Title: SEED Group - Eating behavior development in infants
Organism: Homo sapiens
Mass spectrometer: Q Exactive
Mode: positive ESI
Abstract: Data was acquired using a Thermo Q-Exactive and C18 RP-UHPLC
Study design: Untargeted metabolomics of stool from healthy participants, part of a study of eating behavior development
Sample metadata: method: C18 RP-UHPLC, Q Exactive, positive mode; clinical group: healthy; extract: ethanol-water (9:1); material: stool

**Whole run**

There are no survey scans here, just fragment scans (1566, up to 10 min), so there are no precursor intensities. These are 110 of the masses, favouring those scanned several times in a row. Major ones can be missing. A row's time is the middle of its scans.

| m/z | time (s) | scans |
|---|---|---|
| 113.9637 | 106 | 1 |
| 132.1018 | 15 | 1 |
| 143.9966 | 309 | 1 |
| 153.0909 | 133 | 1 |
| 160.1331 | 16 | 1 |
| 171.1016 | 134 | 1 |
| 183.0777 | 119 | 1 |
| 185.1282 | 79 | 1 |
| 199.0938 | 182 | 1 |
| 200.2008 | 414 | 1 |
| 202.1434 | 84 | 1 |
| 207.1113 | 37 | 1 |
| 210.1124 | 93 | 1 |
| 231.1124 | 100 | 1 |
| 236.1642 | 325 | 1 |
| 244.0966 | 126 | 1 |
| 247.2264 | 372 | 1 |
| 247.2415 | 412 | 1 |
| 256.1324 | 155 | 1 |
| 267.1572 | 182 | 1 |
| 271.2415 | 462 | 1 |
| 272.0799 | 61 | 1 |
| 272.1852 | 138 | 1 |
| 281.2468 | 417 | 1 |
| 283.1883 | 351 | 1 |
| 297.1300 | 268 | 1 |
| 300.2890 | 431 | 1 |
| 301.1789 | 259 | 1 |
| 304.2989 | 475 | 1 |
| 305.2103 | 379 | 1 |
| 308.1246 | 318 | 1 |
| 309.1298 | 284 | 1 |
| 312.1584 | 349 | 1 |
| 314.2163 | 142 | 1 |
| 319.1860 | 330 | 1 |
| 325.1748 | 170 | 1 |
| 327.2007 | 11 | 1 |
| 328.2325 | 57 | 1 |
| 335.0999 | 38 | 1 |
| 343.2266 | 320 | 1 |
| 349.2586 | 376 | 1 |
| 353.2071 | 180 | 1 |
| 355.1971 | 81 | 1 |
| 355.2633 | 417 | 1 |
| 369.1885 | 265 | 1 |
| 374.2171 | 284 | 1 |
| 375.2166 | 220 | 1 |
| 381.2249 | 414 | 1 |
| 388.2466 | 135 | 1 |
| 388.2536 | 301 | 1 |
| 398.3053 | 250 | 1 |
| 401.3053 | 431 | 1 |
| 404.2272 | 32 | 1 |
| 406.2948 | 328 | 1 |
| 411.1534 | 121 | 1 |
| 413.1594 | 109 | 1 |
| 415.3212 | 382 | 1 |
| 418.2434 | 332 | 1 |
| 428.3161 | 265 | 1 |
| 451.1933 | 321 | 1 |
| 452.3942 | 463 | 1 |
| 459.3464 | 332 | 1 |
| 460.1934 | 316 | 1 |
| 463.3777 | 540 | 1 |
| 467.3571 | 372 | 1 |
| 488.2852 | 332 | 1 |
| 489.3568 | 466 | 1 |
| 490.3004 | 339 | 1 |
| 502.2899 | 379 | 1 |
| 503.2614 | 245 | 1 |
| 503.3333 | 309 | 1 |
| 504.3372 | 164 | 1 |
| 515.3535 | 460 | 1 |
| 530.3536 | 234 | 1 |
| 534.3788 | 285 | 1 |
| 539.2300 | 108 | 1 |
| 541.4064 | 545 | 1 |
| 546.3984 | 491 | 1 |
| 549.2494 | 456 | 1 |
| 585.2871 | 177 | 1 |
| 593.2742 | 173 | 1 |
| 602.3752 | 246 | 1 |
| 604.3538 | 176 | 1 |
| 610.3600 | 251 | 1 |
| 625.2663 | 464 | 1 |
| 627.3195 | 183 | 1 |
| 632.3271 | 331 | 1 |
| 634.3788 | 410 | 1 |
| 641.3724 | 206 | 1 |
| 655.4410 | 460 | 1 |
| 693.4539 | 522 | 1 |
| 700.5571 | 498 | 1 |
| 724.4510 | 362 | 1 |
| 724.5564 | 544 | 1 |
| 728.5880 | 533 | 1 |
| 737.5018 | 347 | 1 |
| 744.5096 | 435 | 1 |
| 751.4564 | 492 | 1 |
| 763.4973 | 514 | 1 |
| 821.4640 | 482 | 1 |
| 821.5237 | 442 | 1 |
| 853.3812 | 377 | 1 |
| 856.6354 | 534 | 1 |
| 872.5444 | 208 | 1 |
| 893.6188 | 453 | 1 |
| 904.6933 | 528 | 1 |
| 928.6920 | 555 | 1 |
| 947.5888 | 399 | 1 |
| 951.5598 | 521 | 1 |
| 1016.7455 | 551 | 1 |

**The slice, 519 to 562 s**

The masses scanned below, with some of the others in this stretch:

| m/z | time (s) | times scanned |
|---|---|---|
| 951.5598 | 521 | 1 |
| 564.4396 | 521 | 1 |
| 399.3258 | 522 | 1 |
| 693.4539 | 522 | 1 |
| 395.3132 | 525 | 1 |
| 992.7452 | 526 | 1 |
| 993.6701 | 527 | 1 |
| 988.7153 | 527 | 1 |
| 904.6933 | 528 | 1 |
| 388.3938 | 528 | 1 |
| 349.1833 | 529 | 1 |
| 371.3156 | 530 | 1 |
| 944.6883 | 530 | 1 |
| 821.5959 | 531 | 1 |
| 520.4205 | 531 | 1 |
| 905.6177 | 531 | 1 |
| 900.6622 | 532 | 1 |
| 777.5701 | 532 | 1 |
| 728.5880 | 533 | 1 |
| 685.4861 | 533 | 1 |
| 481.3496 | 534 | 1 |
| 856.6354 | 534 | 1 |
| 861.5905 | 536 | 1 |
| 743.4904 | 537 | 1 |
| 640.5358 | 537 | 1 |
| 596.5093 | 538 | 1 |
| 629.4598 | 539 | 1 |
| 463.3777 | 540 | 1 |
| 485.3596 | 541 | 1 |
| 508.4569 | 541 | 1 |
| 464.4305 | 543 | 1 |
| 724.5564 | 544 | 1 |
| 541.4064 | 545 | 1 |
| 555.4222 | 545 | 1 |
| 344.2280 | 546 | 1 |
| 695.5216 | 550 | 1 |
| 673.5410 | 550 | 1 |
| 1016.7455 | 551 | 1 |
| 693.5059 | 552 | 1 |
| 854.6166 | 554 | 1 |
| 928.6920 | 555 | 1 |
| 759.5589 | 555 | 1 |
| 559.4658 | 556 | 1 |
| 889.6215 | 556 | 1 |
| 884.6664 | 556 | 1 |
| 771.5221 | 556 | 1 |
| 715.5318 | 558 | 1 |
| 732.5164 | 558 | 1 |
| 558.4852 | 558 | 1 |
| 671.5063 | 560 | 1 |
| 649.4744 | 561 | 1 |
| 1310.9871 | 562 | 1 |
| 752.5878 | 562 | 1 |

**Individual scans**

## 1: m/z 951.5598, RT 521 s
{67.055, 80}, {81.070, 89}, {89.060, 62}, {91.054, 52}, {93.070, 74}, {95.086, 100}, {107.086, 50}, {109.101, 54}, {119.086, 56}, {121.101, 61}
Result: Small ions: 119.086 C9H11+, 109.101 C8H13+, 107.086 C8H11+, 95.086 C7H11+, 93.070 C7H9+, 91.054 C7H7+, 89.060 C4H9O2+, 81.070 C6H9+, 67.055 C5H7+. Possible markers: 91.054 (benzyl or tropylium), 89.060 (polyethylene glycol unit).

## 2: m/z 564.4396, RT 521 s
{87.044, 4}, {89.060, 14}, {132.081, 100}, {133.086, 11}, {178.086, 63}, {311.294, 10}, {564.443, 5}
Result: Small ions: 132.081 C9H10N+, 89.060 C4H9O2+.

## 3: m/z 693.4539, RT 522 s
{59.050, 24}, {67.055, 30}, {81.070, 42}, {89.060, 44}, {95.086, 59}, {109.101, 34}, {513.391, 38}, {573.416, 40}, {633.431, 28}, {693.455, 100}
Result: Ion C37H66NaO10+, likely [M+Na]+ of C37H66O10; structure open.
Peak formulas, by exact mass:
59.050: C3H7O+
67.055: C5H7+
81.070: C6H9+
95.086: C7H11+
109.101: C8H13+
513.391: C31H54NaO4+
573.416: C35H57O6+
633.431: C35H62NaO8+ loss of C2H4O2
693.455: C37H66NaO10+ (precursor)

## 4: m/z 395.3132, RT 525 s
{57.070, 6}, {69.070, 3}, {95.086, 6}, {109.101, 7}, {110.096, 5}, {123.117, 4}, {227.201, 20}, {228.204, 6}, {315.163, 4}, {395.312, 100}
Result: [M+Na]+ of C22H44O4; a weak lead is 2-(2-hydroxyethoxy)ethyl octadecanoate, CCCCCCCCCCCCCCCCCC(=O)OCCOCCO or something close to it. This ion alone may not settle the call.
Peak formulas, by exact mass:
57.070: C4H9+
69.070: C5H9+
95.086: C7H11+
109.101: C8H13+
123.117: C9H15+
227.201: C14H27O2+
395.312: C22H44NaO4+ (precursor)

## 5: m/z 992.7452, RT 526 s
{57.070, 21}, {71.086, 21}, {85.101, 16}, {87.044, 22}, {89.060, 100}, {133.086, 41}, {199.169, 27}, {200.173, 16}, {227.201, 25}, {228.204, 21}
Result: [M+NH4]+ of C50H102O17; a weak lead is CCCCCCCCCCCCCCCCCCOCCOCCOCCOCCOCCOCCOCCOCCOCCOCCOCCOCCOCCOCCOCCOCCO or something close to it.
Peak formulas, by exact mass:
57.070: C4H9+
71.086: C5H11+
85.101: C6H13+
87.044: C4H7O2+
89.060: C4H9O2+
199.169: C12H23O2+
227.201: C14H27O2+

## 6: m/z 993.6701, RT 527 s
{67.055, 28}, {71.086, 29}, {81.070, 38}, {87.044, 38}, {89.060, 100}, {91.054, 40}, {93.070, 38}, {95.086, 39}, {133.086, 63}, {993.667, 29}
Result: Ion C50H98NaO17+, likely [M+Na]+ of C50H98O17; structure open. This ion alone may not settle the call.
Peak formulas, by exact mass:
67.055: C5H7+
71.086: C5H11+
81.070: C6H9+
87.044: C4H7O2+
89.060: C4H9O2+
91.054: C7H7+
93.070: C7H9+
95.086: C7H11+
993.667: C50H98NaO17+ (precursor)

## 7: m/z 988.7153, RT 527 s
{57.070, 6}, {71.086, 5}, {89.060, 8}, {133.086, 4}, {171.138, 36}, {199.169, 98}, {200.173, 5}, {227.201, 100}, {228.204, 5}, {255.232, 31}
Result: Comes out with scan 6, and together they fit one molecule, C50H98O17, as [M+Na]+ there and [M+NH4]+ here. The ion is then C50H102NO17+.
Peak formulas, by exact mass:
57.070: C4H9+
71.086: C5H11+
89.060: C4H9O2+
171.138: C10H19O2+
199.169: C12H23O2+
227.201: C14H27O2+
255.232: C16H31O2+
Ranked candidates for C50H98O17 [M+NH4]+:
CCCCCCCCCCCC(=O)OCCOCCOCCOCCOCCOCCOCCOCCOCCOCCOCCOCCOCCOCCOC(=O)CCCCCCCCC (in silico), p=16%
other, p=84%

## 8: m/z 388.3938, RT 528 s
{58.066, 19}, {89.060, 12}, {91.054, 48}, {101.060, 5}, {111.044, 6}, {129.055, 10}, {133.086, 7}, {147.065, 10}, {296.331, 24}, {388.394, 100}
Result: Tentative composition C27H50N+. Class: Steroids and steroid derivatives. This scan alone may not settle the call.
Peak formulas, by exact mass:
58.066: C3H8N+
91.054: C7H7+
296.331: C20H42N+ loss of C7H8
388.394: C27H50N+ (precursor)

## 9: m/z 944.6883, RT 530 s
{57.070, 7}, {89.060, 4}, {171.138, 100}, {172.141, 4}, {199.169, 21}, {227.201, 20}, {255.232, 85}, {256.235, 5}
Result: Ion C48H98NO16+, likely [M+NH4]+ of C48H94O16; structure open. Class: Glycerolipids.
Peak formulas, by exact mass:
57.070: C4H9+
89.060: C4H9O2+
171.138: C10H19O2+
199.169: C12H23O2+
227.201: C14H27O2+
255.232: C16H31O2+
Ranked candidates for C48H94O16 [M+NH4]+:
CCCCCCCCCCCCCC(=O)OCCOCCOCCOCCOCCOCCOCCOCCOCCOCCOCCOCCOCCOC(=O)CCCCCCC (in silico), p=11%
CCCCCCCCCCCC(=O)OCCOCCOCCOCCOCCOCCOCCOCCOCCOCCOCCOCCOCCOC(=O)CCCCCCCCC (in silico), p=10%
other, p=79%

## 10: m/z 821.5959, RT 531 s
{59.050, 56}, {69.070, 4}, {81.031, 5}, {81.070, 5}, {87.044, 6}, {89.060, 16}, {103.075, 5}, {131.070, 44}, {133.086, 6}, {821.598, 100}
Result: Tentative composition C42H86NaO13+. This ion alone may not settle the call.
Peak formulas, by exact mass:
59.050: C3H7O+
69.070: C5H9+
81.031: C3H6NaO+
81.070: C6H9+
87.044: C4H7O2+
89.060: C4H9O2+
103.075: C5H11O2+
131.070: C6H11O3+
821.598: C42H86NaO13+ (precursor)

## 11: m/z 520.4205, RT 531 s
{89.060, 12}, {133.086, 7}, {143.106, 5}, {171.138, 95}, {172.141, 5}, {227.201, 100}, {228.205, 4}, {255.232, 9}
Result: [M+NH4]+ of C28H54O7; a weak lead is CCCCCCCCCCCC(=O)OCCOCCOCCOCCOC(=O)CCCCCCC or something close to it.
Peak formulas, by exact mass:
143.106: C8H15O2+
171.138: C10H19O2+
227.201: C14H27O2+
255.232: C16H31O2+
Ranked candidates for C28H54O7 [M+NH4]+:
CCCCCCCCCCCC(=O)OCCOCCOCCOCCOC(=O)CCCCCCC, p=35%
CCCCCCCCCCCC(=O)OCCOCCOCCOCCOC(=O)C(CC)CCCC, p=24%
other, p=41%

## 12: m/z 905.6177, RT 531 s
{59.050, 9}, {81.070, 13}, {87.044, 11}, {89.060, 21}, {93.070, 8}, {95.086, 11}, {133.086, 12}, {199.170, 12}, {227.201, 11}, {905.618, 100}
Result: Ion C46H90NaO15+, likely [M+Na]+ of C46H90O15; structure open. This ion alone may not settle the call.
Peak formulas, by exact mass:
59.050: C3H7O+
81.070: C6H9+
87.044: C4H7O2+
89.060: C4H9O2+
93.070: C7H9+
95.086: C7H11+
199.170: C12H23O2+
227.201: C14H27O2+
905.618: C46H90NaO15+ (precursor)

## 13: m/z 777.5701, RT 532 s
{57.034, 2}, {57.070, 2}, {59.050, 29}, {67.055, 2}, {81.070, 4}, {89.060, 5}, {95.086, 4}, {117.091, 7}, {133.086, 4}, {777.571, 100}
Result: [M+Na]+ of C40H82O12; a weak lead is CCCCCCCCCCCCCCCCCCOCCOCCOCCOCCOCCOCCOCCOCCOCCOCCOCCO or something close to it. This ion alone may not settle the call.
Peak formulas, by exact mass:
57.034: C3H5O+
57.070: C4H9+
59.050: C3H7O+
67.055: C5H7+
81.070: C6H9+
89.060: C4H9O2+
95.086: C7H11+
117.091: C6H13O2+
777.571: C40H82NaO12+ (precursor)

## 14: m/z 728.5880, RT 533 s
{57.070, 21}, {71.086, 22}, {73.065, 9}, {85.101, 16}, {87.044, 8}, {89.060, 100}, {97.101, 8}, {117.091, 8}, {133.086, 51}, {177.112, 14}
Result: [M+NH4]+ of C38H78O11; a weak lead is CCCCCCCCCCCCCCCCCCOCCOCCOCCOCCOCCOCCOCCOCCOCCOCCO or something close to it. Class: Organooxygen compounds.
Peak formulas, by exact mass:
57.070: C4H9+
71.086: C5H11+
73.065: C4H9O+
85.101: C6H13+
87.044: C4H7O2+
97.101: C7H13+
117.091: C6H13O2+

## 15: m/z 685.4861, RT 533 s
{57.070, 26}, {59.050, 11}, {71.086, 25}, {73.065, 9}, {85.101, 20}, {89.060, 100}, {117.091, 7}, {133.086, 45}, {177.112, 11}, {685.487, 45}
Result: Tentative composition C36H70NaO10+. This ion alone may not settle the call.
Peak formulas, by exact mass:
57.070: C4H9+
59.050: C3H7O+
71.086: C5H11+
73.065: C4H9O+
85.101: C6H13+
117.091: C6H13O2+
685.487: C36H70NaO10+ (precursor)

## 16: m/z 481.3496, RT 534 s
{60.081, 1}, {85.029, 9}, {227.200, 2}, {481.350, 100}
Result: Ion C26H50NaO6+, likely [M+Na]+ of C26H50O6; structure open. This ion alone may not settle the call.
Peak formulas, by exact mass:
85.029: C4H5O2+
227.200: C14H27O2+
481.350: C26H50NaO6+ (precursor)

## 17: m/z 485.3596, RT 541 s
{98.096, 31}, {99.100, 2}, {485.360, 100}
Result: Composition C29H50NaO4+; not identified further. This ion alone may not settle the call.

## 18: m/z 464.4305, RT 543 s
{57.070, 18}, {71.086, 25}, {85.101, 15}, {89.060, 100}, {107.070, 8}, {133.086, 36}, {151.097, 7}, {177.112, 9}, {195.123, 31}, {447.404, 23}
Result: [M+NH4]+ of C26H54O5; a weak lead is 2-[2-[2-(2-octadecoxyethoxy)ethoxy]ethoxy]ethanol, CCCCCCCCCCCCCCCCCCOCCOCCOCCOCCO or something close to it.
Peak formulas, by exact mass:
57.070: C4H9+
71.086: C5H11+
85.101: C6H13+
107.070: C4H11O3+
151.097: C6H15O4+
195.123: C8H19O5+
447.404: C26H55O5+ loss of NH3

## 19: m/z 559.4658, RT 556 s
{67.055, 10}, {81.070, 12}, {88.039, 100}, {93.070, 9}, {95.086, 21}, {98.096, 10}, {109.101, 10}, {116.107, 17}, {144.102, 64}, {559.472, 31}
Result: Ranked ion formulas (unconfirmed): C31H63N2O6+ 0.31. Small ions: 109.101 C8H13+, 98.096 C6H12N+, 95.086 C7H11+, 93.070 C7H9+, 88.039 C3H6NO2+, 81.070 C6H9+, 67.055 C5H7+.

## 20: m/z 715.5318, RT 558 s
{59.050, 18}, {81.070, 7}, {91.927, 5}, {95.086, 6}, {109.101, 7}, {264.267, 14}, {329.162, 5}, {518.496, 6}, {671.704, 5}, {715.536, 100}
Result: Ion C38H76NaO10+, likely [M+Na]+ of C38H76O10; structure open. This ion alone may not settle the call.
Peak formulas, by exact mass:
59.050: C3H7O+
81.070: C6H9+
95.086: C7H11+
109.101: C8H13+
715.536: C38H76NaO10+ (precursor)

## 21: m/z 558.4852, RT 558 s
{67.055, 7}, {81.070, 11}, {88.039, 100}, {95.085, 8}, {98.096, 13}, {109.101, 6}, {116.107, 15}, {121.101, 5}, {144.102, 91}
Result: Tentative composition C34H65NNaO3+. This ion alone may not settle the call.
Peak formulas, by exact mass:
67.055: C5H7+
81.070: C6H9+
88.039: C3H6NO2+
95.085: C7H11+
98.096: C6H12N+
109.101: C8H13+
116.107: C6H14NO+
144.102: C7H14NO2+

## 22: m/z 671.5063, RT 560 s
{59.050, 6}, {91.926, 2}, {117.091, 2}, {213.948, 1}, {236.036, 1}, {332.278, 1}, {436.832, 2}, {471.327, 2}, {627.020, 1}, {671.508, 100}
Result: Small ions: 59.050 C3H7O+.

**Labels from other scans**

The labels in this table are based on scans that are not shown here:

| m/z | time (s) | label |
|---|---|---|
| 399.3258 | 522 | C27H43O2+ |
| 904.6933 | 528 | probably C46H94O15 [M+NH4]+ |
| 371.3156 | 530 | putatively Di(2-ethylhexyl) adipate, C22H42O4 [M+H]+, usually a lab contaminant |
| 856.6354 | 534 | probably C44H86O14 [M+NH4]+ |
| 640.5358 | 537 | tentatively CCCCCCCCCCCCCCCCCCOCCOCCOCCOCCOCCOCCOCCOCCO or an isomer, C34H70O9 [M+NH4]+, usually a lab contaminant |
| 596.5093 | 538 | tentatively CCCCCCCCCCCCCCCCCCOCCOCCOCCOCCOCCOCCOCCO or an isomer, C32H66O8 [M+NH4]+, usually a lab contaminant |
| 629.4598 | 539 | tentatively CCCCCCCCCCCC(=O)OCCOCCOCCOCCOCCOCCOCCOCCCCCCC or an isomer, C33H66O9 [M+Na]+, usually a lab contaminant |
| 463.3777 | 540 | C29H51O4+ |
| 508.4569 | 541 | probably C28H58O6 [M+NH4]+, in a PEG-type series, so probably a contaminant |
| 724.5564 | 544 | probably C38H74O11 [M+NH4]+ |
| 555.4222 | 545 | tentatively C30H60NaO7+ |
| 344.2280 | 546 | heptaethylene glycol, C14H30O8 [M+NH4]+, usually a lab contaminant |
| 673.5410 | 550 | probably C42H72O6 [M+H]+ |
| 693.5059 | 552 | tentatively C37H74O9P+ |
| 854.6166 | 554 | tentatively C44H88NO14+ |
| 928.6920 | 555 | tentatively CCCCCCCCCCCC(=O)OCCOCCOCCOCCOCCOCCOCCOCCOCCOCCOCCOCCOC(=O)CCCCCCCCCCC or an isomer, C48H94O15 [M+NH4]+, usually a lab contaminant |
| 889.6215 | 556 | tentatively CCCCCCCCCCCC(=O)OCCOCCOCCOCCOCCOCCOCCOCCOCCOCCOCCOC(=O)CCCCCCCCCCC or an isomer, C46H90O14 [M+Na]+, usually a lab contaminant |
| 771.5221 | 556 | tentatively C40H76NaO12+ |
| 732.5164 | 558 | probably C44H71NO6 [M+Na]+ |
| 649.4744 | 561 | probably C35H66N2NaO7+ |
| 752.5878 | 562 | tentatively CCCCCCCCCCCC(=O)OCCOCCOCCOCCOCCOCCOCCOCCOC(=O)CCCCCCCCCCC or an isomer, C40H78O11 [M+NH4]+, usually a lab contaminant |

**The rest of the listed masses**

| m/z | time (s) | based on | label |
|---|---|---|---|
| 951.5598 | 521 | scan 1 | not assigned |
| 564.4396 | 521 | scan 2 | not assigned |
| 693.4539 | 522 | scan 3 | probably C37H66O10 [M+Na]+ |
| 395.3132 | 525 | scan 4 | tentatively 2-(2-hydroxyethoxy)ethyl octadecanoate or an isomer, C22H44O4 [M+Na]+, usually a lab contaminant |
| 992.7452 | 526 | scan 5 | tentatively CCCCCCCCCCCCCCCCCCOCCOCCOCCOCCOCCOCCOCCOCCOCCOCCOCCOCCOCCOCCOCCOCCO or an isomer, C50H102O17 [M+NH4]+, usually a lab contaminant |
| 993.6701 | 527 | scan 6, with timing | probably [M+Na]+ of the molecule that gives 988.7153 (C50H98O17) |
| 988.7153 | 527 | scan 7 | probably C50H98O17 [M+NH4]+ |
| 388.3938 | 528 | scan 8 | tentatively C27H50N+ |
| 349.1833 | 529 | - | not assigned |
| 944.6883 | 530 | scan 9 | probably C48H94O16 [M+NH4]+ |
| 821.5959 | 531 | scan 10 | tentatively C42H86NaO13+ |
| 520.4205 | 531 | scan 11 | tentatively CCCCCCCCCCCC(=O)OCCOCCOCCOCCOC(=O)CCCCCCC or an isomer, C28H54O7 [M+NH4]+, usually a lab contaminant |
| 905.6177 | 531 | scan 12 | probably C46H90O15 [M+Na]+ |
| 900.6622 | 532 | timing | probably [M+NH4]+ of the molecule that gives 905.6177 (C46H90O15) |
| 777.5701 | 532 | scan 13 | tentatively CCCCCCCCCCCCCCCCCCOCCOCCOCCOCCOCCOCCOCCOCCOCCOCCOCCO or an isomer, C40H82O12 [M+Na]+, usually a lab contaminant |
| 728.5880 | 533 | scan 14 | tentatively CCCCCCCCCCCCCCCCCCOCCOCCOCCOCCOCCOCCOCCOCCOCCOCCO or an isomer, C38H78O11 [M+NH4]+, usually a lab contaminant |
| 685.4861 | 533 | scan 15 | tentatively C36H70NaO10+ |
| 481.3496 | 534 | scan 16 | probably C26H50O6 [M+Na]+ |
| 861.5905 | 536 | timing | probably [M+Na]+ of the molecule that gives 856.6354 (C44H86O14) |
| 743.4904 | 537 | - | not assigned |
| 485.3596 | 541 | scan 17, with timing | probably C29H50NaO4+, though it may just be [M+K]+ of the molecule that gives 464.4305 (C26H54O5), usually a lab contaminant |
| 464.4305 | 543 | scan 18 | tentatively 2-[2-[2-(2-octadecoxyethoxy)ethoxy]ethoxy]ethanol or an isomer, C26H54O5 [M+NH4]+, usually a lab contaminant |
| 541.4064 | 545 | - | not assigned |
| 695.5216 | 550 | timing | probably [M+Na]+ of the molecule that gives 673.5410 (C42H72O6) |
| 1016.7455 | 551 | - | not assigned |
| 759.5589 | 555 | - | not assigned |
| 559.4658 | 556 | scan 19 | not assigned |
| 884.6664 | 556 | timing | probably [M+NH4]+ of the molecule that gives 889.6215 (C46H90O14), usually a lab contaminant |
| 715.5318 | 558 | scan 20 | probably C38H76O10 [M+Na]+ |
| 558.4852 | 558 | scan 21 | tentatively C34H65NNaO3+ |
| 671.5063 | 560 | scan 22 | not assigned |
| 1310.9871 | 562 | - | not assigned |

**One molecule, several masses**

- At 527 s, 2 masses probably come from one molecule, C50H98O17: 988.7153 [M+NH4]+ and 993.6701 [M+Na]+.
- At 531 s, 2 masses probably come from one molecule, C46H90O15: 905.6177 [M+Na]+ and 900.6622 [M+NH4]+.
- At 534 s, 2 masses probably come from one molecule, C44H86O14: 856.6354 [M+NH4]+ and 861.5905 [M+Na]+.
- At 550 s, 2 masses probably come from one molecule, C42H72O6: 673.5410 [M+H]+ and 695.5216 [M+Na]+.
- At 556 s, 2 masses probably come from one molecule, tentatively CCCCCCCCCCCC(=O)OCCOCCOCCOCCOCCOCCOCCOCCOCCOCCOCCOC(=O)CCCCCCCCCCC or an isomer (C46H90O14), usually a lab contaminant: 889.6215 [M+Na]+ and 884.6664 [M+NH4]+.